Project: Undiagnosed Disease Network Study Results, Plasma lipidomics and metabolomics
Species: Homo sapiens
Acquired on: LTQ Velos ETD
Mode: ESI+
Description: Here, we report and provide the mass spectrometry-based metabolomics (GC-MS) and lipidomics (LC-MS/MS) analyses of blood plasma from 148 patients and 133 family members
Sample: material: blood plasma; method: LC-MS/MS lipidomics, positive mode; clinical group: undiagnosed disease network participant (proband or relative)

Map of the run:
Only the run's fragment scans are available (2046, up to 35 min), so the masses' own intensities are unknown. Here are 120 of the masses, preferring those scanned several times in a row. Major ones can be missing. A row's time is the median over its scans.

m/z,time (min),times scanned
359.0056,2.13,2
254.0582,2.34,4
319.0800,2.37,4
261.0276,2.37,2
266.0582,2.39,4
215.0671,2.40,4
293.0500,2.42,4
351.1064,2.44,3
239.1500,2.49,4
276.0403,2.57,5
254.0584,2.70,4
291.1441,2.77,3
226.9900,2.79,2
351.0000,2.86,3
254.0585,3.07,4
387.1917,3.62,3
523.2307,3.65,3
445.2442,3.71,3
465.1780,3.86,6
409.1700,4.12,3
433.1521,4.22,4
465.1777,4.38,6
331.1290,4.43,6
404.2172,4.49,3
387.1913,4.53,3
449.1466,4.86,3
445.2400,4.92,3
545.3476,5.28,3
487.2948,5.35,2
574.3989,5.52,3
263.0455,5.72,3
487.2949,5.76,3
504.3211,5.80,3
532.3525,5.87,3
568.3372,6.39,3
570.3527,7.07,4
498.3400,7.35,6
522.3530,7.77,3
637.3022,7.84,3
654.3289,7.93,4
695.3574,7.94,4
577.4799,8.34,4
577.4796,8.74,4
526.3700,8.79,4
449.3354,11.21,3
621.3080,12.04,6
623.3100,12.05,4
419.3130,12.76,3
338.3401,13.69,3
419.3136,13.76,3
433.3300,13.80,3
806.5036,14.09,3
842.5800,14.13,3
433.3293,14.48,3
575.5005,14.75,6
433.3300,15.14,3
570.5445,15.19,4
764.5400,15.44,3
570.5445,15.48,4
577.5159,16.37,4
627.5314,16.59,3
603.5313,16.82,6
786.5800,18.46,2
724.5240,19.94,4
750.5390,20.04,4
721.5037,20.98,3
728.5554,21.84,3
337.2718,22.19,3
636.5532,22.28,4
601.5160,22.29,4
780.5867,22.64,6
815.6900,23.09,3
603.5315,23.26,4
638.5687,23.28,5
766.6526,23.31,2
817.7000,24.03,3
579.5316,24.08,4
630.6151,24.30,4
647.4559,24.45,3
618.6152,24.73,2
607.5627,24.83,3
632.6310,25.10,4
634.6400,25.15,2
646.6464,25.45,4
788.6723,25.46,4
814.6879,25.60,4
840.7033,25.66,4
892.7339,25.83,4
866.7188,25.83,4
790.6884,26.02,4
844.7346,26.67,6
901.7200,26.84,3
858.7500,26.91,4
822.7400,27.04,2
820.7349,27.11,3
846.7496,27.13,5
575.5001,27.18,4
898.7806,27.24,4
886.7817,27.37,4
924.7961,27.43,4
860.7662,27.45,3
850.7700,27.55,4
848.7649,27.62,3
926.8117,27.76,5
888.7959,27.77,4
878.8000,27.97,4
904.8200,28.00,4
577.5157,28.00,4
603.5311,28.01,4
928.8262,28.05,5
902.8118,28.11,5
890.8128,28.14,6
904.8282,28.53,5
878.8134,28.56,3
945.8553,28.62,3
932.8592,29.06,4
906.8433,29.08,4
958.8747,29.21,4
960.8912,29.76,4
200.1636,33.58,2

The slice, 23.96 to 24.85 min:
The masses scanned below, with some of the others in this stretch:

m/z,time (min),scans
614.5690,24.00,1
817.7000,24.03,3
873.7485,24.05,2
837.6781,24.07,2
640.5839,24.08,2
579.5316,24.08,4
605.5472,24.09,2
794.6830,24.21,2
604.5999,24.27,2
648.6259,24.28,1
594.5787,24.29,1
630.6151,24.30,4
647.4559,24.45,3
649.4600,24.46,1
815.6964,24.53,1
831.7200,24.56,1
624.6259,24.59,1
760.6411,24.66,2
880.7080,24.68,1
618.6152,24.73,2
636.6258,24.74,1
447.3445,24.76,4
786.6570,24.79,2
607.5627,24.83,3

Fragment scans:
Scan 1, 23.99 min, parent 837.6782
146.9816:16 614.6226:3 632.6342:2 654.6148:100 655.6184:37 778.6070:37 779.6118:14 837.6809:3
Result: Likely formula C47H95N2O6P ([M+Na]+, ion C47H95N2NaO6P+). Estimated probability 0.99.
Fragment ions:
- m/z 146.9816 C2H5NaO4P+
- m/z 778.6070 C44H86NNaO6P+ (C3H9N lost)
- m/z 837.6809 precursor

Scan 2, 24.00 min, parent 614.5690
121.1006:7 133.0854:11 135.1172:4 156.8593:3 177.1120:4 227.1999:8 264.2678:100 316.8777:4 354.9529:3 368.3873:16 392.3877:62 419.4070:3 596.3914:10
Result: Best ion formula, uncertain: C37H76NO5+. Estimated probability 0.57.
Fragment ions:
- m/z 121.1006 C9H13+
- m/z 135.1172 C10H15+
- m/z 227.1999 C14H27O2+
- m/z 264.2678 C18H34N+
- m/z 368.3873 C24H50NO+

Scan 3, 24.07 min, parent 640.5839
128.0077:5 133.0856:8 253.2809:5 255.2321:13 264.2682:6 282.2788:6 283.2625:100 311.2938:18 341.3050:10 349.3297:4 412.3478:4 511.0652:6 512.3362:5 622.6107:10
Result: Best ion formula, uncertain: C39H78NO5+.
Fragment ions:
- m/z 255.2321 C16H31O2+
- m/z 264.2682 C18H34N+
- m/z 282.2788 C18H36NO+
- m/z 283.2625 C18H35O2+
- m/z 311.2938 C20H39O2+
- m/z 341.3050 C21H41O3+

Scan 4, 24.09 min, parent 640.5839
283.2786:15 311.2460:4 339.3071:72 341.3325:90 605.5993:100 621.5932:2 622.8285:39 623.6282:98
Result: Ion formula C39H78NO5+; adduct and structure open. This scan alone may not settle the call. Much of the strong signal is not assigned to this ion.

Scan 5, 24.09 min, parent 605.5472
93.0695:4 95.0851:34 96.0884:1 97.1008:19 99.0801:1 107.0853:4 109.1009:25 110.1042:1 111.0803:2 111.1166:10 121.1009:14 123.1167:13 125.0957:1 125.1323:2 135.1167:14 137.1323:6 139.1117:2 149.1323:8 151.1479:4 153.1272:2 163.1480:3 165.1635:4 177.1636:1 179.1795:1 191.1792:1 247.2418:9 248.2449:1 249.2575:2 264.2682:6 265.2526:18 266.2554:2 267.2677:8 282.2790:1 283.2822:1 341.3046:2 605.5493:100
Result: Ion formula C39H73O4+; adduct and structure open. Estimated probability 1.00.
Fragment ions:
- m/z 93.0695 C7H9+
- m/z 95.0851 C7H11+
- m/z 97.1008 C7H13+
- m/z 107.0853 C8H11+
- m/z 109.1009 C8H13+
- m/z 111.0803 C7H11O+
- m/z 111.1166 C8H15+
- m/z 121.1009 C9H13+
- m/z 123.1167 C9H15+
- m/z 125.1323 C9H17+
- m/z 135.1167 C10H15+
- m/z 137.1323 C10H17+
- m/z 139.1117 C9H15O+
- m/z 149.1323 C11H17+
- m/z 151.1479 C11H19+
- m/z 153.1272 C10H17O+
- m/z 163.1480 C12H19+
- m/z 165.1635 C12H21+
- m/z 179.1795 C13H23+
- m/z 247.2418 C18H31+
- m/z 249.2575 C18H33+
- m/z 265.2526 C18H33O+
- m/z 267.2677 C18H35O+
- m/z 341.3046 C21H41O3+
- m/z 605.5493 precursor

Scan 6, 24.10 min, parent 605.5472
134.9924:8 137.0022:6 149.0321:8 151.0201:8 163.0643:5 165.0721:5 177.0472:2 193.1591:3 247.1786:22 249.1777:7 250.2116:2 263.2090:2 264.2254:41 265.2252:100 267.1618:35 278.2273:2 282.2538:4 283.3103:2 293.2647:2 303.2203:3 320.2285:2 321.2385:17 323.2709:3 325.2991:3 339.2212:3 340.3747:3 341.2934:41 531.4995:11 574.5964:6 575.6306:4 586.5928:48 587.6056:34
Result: Ion formula C39H73O4+; adduct and structure open. This scan alone may not settle the call. Much of the strong signal is not assigned to this ion.

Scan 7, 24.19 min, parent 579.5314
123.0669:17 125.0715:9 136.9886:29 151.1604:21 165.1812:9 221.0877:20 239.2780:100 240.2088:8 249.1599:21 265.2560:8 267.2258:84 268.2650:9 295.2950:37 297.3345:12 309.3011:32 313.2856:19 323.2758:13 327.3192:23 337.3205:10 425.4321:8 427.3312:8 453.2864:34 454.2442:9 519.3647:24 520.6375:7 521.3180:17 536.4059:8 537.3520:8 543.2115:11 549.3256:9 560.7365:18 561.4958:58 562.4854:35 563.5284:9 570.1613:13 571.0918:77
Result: Ion formula C37H71O4+; adduct and structure open. This scan alone may not settle the call.

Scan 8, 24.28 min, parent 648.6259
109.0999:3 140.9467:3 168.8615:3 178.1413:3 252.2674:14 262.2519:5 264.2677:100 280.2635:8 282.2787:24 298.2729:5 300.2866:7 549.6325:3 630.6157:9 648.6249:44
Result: Level 3: Cer 18:1;O2/24:1 | C42H81NO3 | [M+H]+. Double-bond positions are not determined.
Fragment ions:
- m/z 252.2674 C17H34N+
- m/z 262.2519 C18H32N+
- m/z 264.2677 C18H34N+
- m/z 280.2635 C18H34NO+
- m/z 282.2787 C18H36NO+
- m/z 298.2729 C18H36NO2+
- m/z 630.6157 C42H80NO2+ (H2O lost)
- m/z 648.6249 precursor

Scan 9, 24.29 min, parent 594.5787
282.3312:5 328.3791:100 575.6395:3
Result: Ion formula C38H76NO3+; adduct and structure open. This scan alone may not settle the call.

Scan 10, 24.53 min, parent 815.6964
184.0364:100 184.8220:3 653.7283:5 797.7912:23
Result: Probably SM 42:1;O2, C47H95N2O6P, as [M+H]+. This scan alone may not settle the call. Estimated probability 0.73.
Fragment ions:
- m/z 184.0364 C4H11NO5P+

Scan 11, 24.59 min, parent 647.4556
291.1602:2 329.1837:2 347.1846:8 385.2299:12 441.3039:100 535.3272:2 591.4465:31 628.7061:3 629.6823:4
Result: Best ion formula, uncertain: C42H64O3P+. This scan alone may not settle the call.

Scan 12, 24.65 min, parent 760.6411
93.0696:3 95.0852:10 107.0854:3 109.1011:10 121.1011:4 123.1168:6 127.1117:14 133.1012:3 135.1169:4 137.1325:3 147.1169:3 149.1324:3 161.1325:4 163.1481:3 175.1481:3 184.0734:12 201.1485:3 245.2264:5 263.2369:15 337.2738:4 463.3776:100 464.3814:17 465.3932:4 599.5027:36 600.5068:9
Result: [M+NH4]+ of TG 44:4, C47H82O6 (rule-based lipid annotation).
Fragment ions:
- m/z 95.0852 C7H11+
- m/z 109.1011 C8H13+
- m/z 121.1011 C9H13+
- m/z 123.1168 C9H15+
- m/z 127.1117 C8H15O+
- m/z 135.1169 C10H15+
- m/z 245.2264 C18H29+
- m/z 263.2369 C18H31O+
- m/z 463.3776 C29H51O4+
- m/z 599.5027 C39H67O4+

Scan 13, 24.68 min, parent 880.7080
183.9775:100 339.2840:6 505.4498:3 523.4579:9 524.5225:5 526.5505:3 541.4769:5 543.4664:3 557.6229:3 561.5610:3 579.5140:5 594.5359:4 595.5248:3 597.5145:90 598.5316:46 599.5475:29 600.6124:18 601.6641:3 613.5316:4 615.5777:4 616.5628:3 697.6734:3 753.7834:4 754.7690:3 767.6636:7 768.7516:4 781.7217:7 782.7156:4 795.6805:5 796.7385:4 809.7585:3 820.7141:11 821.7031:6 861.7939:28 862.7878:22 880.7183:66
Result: Ion formula C52H99NO7P+; adduct and structure open. This scan alone may not settle the call.

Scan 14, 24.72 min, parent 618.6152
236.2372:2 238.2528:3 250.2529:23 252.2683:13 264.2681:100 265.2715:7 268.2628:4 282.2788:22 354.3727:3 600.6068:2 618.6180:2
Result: Ion formula C41H80NO2+; adduct and structure open. Estimated probability 1.00.
Fragment ions:
- m/z 250.2529 C17H32N+
- m/z 252.2683 C17H34N+
- m/z 264.2681 C18H34N+
- m/z 268.2628 C17H34NO+
- m/z 282.2788 C18H36NO+
- m/z 618.6180 precursor

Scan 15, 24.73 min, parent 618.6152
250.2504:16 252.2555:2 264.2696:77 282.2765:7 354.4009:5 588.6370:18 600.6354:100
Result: Best ion formula, uncertain: C41H80NO2+. Much of the strong signal is not assigned to this ion.

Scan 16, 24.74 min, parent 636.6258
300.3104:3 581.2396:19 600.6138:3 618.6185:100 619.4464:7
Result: Likely formula C41H81NO3 ([M+H]+, ion C41H82NO3+). Estimated probability 0.81.
Fragment ions:
- m/z 618.6185 C41H80NO2+ (H2O lost)

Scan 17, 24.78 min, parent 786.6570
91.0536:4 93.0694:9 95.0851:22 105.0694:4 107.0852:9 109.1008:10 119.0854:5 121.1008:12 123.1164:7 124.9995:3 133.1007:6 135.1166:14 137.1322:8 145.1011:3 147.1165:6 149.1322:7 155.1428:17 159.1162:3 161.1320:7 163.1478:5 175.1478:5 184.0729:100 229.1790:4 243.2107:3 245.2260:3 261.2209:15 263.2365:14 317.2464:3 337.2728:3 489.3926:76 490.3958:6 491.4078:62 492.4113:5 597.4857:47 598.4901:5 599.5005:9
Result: triacylglycerol; TG 46:5; C49H84O6; [M+NH4]+.
Fragment ions:
- m/z 93.0694 C7H9+
- m/z 95.0851 C7H11+
- m/z 107.0852 C8H11+
- m/z 109.1008 C8H13+
- m/z 119.0854 C9H11+
- m/z 121.1008 C9H13+
- m/z 123.1164 C9H15+
- m/z 133.1007 C10H13+
- m/z 135.1166 C10H15+
- m/z 137.1322 C10H17+
- m/z 147.1165 C11H15+
- m/z 149.1322 C11H17+
- m/z 155.1428 C10H19O+
- m/z 161.1320 C12H17+
- m/z 163.1478 C12H19+
- m/z 175.1478 C13H19+
- m/z 229.1790 C13H25O3+
- m/z 261.2209 C18H29O+
- m/z 263.2365 C18H31O+
- m/z 489.3926 C31H53O4+
- m/z 491.4078 C31H55O4+
- m/z 597.4857 C39H65O4+
- m/z 599.5005 C39H67O4+

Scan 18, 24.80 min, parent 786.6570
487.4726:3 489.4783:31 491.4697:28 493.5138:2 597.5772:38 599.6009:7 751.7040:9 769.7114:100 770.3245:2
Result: Ion formula C49H88NO6+; adduct and structure open. This scan alone may not settle the call. Much of the strong signal is not assigned to this ion.

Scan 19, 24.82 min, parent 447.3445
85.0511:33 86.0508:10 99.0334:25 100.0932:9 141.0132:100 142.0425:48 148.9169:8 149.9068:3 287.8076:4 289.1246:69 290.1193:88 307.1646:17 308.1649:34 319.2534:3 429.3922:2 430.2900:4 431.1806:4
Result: Best ion formula, uncertain: C28H47O4+. This scan alone may not settle the call. Much of the strong signal is not assigned to this ion.

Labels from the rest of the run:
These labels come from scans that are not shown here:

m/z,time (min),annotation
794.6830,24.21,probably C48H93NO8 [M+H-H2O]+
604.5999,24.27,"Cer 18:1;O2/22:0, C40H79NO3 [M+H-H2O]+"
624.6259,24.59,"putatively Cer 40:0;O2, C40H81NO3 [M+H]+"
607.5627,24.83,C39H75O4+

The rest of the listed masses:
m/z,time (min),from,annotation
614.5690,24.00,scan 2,tentatively C37H76NO5+
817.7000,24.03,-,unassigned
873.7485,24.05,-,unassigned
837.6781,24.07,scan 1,probably C47H95N2O6P [M+Na]+
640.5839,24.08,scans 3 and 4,tentatively C39H78NO5+
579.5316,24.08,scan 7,probably C37H71O4+
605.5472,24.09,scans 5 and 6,C39H73O4+
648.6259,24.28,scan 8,"Cer 18:1;O2/24:1, C42H81NO3 [M+H]+"
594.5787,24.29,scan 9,probably C38H76NO3+
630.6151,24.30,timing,probably [M+H-H2O]+ of the molecule that gives 648.6259 (Cer 18:1;O2/24:1)
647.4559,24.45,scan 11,tentatively C42H64O3P+
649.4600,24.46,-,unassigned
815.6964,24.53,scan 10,"likely SM 42:1;O2, C47H95N2O6P [M+H]+"
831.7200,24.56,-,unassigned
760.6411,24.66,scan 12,"TG 44:4, C47H82O6 [M+NH4]+"
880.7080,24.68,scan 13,probably C52H99NO7P+
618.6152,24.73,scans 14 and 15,C41H80NO2+
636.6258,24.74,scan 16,probably C41H81NO3 [M+H]+
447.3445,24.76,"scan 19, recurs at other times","tentatively C28H47O4+ (the spectrum may be mixed) (perhaps background, or a peak's tail)"
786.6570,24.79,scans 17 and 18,"TG 46:5, C49H84O6 [M+NH4]+"

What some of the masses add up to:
- At 24.28 min, 2 masses probably come from one molecule, Cer 18:1;O2/24:1 (C42H81NO3): 648.6259 [M+H]+ and 630.6151 [M+H-H2O]+.